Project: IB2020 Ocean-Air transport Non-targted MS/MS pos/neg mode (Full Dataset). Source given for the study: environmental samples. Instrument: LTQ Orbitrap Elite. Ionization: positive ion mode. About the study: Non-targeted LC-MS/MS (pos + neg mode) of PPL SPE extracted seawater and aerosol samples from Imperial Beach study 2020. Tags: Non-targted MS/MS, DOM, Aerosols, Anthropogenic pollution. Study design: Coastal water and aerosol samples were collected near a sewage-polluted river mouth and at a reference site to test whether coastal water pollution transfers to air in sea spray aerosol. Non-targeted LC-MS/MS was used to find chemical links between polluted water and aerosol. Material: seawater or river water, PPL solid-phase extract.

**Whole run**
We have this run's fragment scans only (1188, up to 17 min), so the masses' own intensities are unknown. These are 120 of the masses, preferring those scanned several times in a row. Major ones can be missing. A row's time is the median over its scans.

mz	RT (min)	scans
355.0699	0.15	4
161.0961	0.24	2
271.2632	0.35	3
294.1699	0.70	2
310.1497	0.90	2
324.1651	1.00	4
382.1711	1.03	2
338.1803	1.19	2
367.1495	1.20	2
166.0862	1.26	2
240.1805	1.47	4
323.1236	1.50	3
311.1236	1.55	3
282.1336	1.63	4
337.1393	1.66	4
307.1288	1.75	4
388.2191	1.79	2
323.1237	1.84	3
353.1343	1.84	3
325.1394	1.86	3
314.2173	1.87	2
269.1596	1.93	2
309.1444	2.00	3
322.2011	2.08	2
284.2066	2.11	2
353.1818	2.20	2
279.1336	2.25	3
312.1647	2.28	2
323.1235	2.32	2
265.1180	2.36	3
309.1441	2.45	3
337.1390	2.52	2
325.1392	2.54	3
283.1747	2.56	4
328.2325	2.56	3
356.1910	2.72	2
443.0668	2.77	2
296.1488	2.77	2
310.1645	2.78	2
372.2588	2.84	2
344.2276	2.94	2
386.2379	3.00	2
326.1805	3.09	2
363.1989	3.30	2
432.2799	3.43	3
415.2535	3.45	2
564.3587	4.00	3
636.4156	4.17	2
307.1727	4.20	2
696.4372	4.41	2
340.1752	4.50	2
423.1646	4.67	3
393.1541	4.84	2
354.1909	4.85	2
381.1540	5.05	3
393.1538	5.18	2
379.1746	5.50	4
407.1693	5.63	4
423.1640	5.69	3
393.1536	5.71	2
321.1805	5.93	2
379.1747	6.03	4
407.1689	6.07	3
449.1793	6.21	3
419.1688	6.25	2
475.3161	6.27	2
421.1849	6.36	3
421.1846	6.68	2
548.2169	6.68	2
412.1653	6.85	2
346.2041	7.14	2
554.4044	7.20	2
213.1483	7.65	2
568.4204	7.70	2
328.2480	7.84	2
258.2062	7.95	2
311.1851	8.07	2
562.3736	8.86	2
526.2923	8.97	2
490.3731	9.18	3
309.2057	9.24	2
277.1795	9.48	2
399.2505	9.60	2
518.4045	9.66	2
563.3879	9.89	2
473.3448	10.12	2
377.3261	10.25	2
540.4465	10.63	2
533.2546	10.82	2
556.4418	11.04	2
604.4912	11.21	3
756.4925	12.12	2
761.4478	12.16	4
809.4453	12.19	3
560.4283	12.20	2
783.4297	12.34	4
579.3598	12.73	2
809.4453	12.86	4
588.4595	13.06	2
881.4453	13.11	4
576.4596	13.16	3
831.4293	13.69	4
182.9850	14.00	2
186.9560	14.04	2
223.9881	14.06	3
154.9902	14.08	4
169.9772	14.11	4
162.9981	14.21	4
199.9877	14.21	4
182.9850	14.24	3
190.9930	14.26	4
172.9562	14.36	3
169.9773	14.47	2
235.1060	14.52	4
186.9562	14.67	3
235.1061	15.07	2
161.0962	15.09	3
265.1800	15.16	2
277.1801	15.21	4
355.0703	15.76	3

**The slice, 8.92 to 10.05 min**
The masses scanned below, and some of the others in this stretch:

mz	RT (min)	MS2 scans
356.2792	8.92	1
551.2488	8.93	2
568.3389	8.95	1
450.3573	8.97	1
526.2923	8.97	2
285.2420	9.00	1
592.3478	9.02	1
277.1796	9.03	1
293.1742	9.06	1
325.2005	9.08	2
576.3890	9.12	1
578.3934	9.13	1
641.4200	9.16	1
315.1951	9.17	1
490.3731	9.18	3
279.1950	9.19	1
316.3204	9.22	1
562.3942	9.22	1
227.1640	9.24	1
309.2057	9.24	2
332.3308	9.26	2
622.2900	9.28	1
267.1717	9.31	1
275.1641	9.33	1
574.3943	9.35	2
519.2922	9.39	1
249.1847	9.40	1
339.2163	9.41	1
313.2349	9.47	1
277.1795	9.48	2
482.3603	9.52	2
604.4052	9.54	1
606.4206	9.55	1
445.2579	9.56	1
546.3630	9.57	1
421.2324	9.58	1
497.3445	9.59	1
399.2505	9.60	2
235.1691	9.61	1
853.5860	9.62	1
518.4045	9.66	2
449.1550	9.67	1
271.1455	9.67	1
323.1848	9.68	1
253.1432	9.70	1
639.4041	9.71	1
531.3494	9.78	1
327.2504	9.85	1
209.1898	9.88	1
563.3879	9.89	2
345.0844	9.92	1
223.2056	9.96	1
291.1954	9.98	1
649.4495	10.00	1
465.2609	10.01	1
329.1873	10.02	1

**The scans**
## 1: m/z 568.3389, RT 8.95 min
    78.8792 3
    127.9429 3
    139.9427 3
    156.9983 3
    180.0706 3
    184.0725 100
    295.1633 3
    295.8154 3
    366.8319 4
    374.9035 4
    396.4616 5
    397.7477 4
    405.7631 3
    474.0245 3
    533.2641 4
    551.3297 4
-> Tentatively the lipid LPC 22:6 (C30H50NO7P, [M+H]+).

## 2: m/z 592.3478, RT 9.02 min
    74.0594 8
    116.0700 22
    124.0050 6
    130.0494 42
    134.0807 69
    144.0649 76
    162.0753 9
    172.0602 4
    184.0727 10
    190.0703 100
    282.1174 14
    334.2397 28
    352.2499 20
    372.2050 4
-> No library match. No confident formula. Fragments with one fitting formula: 162.0753 C6H12NO4+, 144.0649 C6H10NO3+, 134.0807 C5H12NO3+, 130.0494 C5H8NO3+, 116.0700 C5H10NO2+.

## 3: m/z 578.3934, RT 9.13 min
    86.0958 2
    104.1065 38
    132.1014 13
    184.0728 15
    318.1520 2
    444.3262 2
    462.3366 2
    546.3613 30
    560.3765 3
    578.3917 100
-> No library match. No confident formula. Fragments with one fitting formula: 132.1014 C6H14NO2+, 104.1065 C5H14NO+. Commonly read as 104.1065 (choline), though other structures fit.

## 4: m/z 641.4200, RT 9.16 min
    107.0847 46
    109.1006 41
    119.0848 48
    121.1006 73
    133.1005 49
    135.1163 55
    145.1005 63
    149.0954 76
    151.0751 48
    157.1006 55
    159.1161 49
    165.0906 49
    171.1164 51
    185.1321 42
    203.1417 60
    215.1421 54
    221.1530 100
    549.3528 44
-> Likely formula C42H56O5 ([M+H]+, ion C42H57O5+). A better scan would help confirm this.
Possible structures for C42H58O6 [M+H-H2O]+ (probability):
  Fucoxanthin, CC(=O)OC1CC(C)(C)C(=C=CC(C)=CC=CC(C)=CC=CC=C(C)C=CC=C(C)C(=O)CC23OC2(C)CC(O)CC3(C)C)C(C)(O)C1 (18%)
  none of these (82%)

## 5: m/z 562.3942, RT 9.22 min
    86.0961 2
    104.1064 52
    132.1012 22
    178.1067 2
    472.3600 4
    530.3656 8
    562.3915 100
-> Tentative composition C27H57NNaO9+. This ion alone may not settle the call.

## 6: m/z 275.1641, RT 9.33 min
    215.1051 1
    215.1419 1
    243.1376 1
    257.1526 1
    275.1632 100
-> Assigned ions: 257.1526 C17H21O2+, 215.1419 C15H19O+, 215.1051 C14H15O2+. Likely formula C17H22O3 ([M+H]+, ion C17H23O3+).
Possible structures (probability):
  COCC1=Cc2c(C)c(O)c(C)c(C)c2OC12CCC2 as [M+H]+ (7%)
  Guignardone H, C=C(C)C1CCC2(C)OC3=C(CC12)C(=O)C(OC)CC3O as [M+H-H2O]+ (3%)
  none of these (90%)

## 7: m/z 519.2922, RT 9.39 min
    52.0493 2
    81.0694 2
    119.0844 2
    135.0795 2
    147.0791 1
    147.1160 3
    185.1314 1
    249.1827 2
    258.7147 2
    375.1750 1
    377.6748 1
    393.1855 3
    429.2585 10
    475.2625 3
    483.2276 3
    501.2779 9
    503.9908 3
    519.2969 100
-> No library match. No confident formula. Fragments with one fitting formula: 147.1160 C11H15+, 135.0795 C9H11O+, 81.0694 C6H9+.

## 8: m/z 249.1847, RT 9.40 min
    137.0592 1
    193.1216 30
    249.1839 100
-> Likely formula C16H24O2 ([M+H]+, ion C16H25O2+).
Possible structures for C16H24O2 [M+H]+ (probability):
  3',5'-Bis(tert-butyl)-4'-hydroxyacetophenone, CC(=O)c1cc(C(C)(C)C)c(O)c(C(C)(C)C)c1 (33%)
  none of these (67%)

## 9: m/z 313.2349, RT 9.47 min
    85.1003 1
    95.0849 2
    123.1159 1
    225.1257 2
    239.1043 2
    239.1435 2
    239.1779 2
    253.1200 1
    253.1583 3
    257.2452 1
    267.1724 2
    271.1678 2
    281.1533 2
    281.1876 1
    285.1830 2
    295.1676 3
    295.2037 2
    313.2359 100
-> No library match. No confident formula. Fragments with one fitting formula: 123.1159 C9H15+, 95.0849 C7H11+, 85.1003 C6H13+.

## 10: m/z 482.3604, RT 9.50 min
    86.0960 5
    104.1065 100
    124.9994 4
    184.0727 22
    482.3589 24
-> Peaks explained: 184.0727 C5H15NO4P+, 124.9994 C2H6O4P+, 104.1065 C5H14NO+, 86.0960 C5H12N+. Likely the lipid LPC O-16:0 (C24H52NO6P, [M+H]+).

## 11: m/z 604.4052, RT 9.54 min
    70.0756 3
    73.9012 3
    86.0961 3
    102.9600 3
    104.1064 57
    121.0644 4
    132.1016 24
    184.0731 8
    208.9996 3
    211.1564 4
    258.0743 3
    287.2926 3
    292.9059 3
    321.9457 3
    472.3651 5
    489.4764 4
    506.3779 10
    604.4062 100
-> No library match. No confident formula. Fragments with one fitting formula: 132.1016 C6H14NO2+, 121.0644 C8H9O+, 104.1064 C5H14NO+, 86.0961 C5H12N+. Commonly read as 104.1064 (choline), though other structures fit.

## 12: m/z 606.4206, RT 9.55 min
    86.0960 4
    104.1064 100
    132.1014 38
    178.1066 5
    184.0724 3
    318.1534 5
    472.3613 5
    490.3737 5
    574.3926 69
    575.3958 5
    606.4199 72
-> Tentative composition C31H60NO10+. This spectrum alone may not be enough to confirm it.

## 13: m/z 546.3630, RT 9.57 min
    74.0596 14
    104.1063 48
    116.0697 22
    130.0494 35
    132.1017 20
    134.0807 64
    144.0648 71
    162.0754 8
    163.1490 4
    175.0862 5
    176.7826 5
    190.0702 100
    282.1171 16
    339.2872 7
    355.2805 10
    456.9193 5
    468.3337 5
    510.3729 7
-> Tentative composition C28H52NO9+.

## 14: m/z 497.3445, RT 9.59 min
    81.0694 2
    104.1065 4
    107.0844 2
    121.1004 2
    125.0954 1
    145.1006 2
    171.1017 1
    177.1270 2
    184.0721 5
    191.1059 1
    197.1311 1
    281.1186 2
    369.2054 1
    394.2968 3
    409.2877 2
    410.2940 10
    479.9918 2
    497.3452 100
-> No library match. No confident formula. Fragments with one fitting formula: 145.1006 C11H13+, 125.0954 C8H13O+, 121.1004 C9H13+, 104.1065 C5H14NO+, 81.0694 C6H9+. Commonly read as 104.1065 (choline), though other structures fit.

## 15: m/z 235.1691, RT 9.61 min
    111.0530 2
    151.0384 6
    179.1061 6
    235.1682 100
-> Likely formula C15H22O2 ([M+H]+, ion C15H23O2+).

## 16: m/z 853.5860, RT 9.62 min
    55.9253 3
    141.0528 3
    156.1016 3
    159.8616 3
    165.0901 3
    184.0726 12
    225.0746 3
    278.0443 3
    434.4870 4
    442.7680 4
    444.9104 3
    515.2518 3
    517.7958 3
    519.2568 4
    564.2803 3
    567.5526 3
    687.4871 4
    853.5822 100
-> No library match. No confident formula. Fragments with one fitting formula: 156.1016 C8H14NO2+.

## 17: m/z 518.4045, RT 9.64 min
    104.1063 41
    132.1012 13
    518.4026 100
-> Peaks explained: 132.1012 C6H14NO2+, 104.1063 C5H14NO+. [M+H]+ of C28H55NO7; a weak lead is LDGCC 18:0, CCCCCCCCCCCCCCCCCC(=O)OCC(O)COC(OCC[N+](C)(C)C)C(=O)[O-] or something close to it.

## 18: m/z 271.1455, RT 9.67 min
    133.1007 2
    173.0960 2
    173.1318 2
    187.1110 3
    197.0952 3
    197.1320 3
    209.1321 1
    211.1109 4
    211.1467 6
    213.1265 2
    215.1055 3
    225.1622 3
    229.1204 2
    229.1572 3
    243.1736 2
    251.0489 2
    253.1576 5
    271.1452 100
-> Likely calcium adduct ion: CaC12H25NO3+.

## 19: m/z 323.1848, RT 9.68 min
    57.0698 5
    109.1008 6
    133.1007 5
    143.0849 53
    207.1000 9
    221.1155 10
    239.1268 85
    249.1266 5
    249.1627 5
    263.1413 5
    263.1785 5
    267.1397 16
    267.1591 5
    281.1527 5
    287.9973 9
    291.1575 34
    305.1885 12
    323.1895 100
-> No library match. Candidate ion formulas, none certain: C18H27O5+, score 0.45. Losses from the precursor: CH4O to 291.1575. Fragments with one fitting formula: 143.0849 C11H11+, 133.1007 C10H13+, 109.1008 C8H13+, 57.0698 C4H9+.

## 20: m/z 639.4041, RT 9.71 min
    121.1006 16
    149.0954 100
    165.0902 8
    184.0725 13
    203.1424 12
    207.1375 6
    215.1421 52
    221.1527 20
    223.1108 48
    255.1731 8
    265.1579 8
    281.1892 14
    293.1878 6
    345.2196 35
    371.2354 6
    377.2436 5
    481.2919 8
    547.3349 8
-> Peaks explained: 223.1108 C16H15O+, 215.1421 C15H19O+, 149.0954 C10H13O+. Tentative composition C42H55O5+.

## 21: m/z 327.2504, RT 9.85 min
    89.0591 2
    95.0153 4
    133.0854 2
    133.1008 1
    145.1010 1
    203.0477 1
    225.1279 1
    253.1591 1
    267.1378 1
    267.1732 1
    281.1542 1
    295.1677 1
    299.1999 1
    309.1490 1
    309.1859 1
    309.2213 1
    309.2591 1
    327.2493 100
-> The ion is C17H36NaO4+. This ion alone may not settle the call.

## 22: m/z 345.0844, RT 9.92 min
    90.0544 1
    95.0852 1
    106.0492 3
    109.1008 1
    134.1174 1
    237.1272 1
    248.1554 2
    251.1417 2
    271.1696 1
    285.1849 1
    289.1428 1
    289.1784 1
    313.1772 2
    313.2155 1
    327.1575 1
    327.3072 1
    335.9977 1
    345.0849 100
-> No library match. No confident formula. Fragments with one fitting formula: 134.1174 C6H16NO2+, 109.1008 C8H13+, 106.0492 C3H8NO3+, 95.0852 C7H11+, 90.0544 C3H8NO2+.

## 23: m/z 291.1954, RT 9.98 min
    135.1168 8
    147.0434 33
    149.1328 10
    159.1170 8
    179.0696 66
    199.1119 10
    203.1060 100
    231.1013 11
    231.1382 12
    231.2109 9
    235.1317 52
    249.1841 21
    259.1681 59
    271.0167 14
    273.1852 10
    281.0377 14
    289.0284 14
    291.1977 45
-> [M+H]+ of C18H26O3; a weak lead is COC(=O)C=Cc1cc(C(C)(C)C)c(O)c(C(C)(C)C)c1 or something close to it.
Possible structures for C18H26O3 [M+H]+ (probability):
  COC(=O)C=Cc1cc(C(C)(C)C)c(O)c(C(C)(C)C)c1 (27%)
  COC(=O)C=Cc1cc(C(C)(C)C)cc(C(C)(C)C)c1O (3%)
  none of these (70%)

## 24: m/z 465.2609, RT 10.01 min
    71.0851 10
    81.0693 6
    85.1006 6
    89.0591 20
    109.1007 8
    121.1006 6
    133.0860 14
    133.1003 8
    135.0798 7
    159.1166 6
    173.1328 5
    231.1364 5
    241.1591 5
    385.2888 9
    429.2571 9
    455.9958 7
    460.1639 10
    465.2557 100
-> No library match. No confident formula. Fragments with one fitting formula: 135.0798 C9H11O+, 133.1003 C10H13+, 109.1007 C8H13+, 89.0591 C4H9O2+, 71.0851 C5H11+. Commonly read as 89.0591 (polyethylene glycol unit), though other structures fit.

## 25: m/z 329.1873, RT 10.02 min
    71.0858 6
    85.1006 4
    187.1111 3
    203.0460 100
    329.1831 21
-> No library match. Candidate ion formulas, none certain: C17H30O4P+, score 0.19; C22H26NaO+, score 0.09.

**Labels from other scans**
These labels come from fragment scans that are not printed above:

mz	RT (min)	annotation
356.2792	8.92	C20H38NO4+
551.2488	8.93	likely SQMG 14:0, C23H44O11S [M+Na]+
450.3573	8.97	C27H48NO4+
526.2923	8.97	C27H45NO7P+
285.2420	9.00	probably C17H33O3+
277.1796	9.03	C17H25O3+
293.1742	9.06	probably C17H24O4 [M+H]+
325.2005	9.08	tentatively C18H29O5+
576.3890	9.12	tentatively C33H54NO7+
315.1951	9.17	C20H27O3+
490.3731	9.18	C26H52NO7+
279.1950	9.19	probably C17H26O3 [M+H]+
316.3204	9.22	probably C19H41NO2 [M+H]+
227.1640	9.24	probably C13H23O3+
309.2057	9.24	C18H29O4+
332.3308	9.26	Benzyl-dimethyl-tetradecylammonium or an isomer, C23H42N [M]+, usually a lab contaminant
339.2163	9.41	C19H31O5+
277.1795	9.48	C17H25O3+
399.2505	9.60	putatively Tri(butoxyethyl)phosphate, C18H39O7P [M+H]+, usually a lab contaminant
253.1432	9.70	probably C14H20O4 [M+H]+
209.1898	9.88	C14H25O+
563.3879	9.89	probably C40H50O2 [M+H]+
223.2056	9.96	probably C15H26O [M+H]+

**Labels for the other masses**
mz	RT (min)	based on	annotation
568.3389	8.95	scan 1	tentatively LPC 22:6, C30H50NO7P [M+H]+
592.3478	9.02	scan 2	unlabelled
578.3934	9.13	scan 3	unlabelled
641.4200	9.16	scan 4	probably C42H56O5 [M+H]+
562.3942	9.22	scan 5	tentatively C27H57NNaO9+
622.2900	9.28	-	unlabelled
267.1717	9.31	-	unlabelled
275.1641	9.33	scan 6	probably C17H22O3 [M+H]+
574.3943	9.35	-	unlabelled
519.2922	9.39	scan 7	unlabelled
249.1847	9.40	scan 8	probably C16H24O2 [M+H]+
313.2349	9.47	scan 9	unlabelled
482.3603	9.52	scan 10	likely LPC O-16:0, C24H52NO6P [M+H]+
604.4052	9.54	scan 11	unlabelled
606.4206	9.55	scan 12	tentatively C31H60NO10+
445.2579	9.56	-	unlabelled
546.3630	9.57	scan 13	tentatively C28H52NO9+
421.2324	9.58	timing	probably [M+Na]+ of the molecule that gives 399.2505 (putatively Tri(butoxyethyl)phosphate), usually a lab contaminant
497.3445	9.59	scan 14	unlabelled
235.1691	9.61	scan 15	probably C15H22O2 [M+H]+
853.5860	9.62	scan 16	unlabelled
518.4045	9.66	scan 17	tentatively LDGCC 18:0 or an isomer, C28H55NO7 [M+H]+
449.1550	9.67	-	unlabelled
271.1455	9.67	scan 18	probably a calcium adduct ion
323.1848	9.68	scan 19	unlabelled
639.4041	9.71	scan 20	tentatively C42H55O5+
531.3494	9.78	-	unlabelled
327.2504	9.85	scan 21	probably C17H36NaO4+
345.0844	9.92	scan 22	unlabelled
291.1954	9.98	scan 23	tentatively COC(=O)C=Cc1cc(C(C)(C)C)c(O)c(C(C)(C)C)c1 or an isomer, C18H26O3 [M+H]+, usually a lab contaminant
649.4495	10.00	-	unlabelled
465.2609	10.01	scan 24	unlabelled
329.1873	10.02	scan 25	unlabelled

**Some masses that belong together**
- At 9.60 min, 2 masses probably come from one molecule, putatively Tri(butoxyethyl)phosphate (C18H39O7P), usually a lab contaminant: 399.2505 [M+H]+ and 421.2324 [M+Na]+.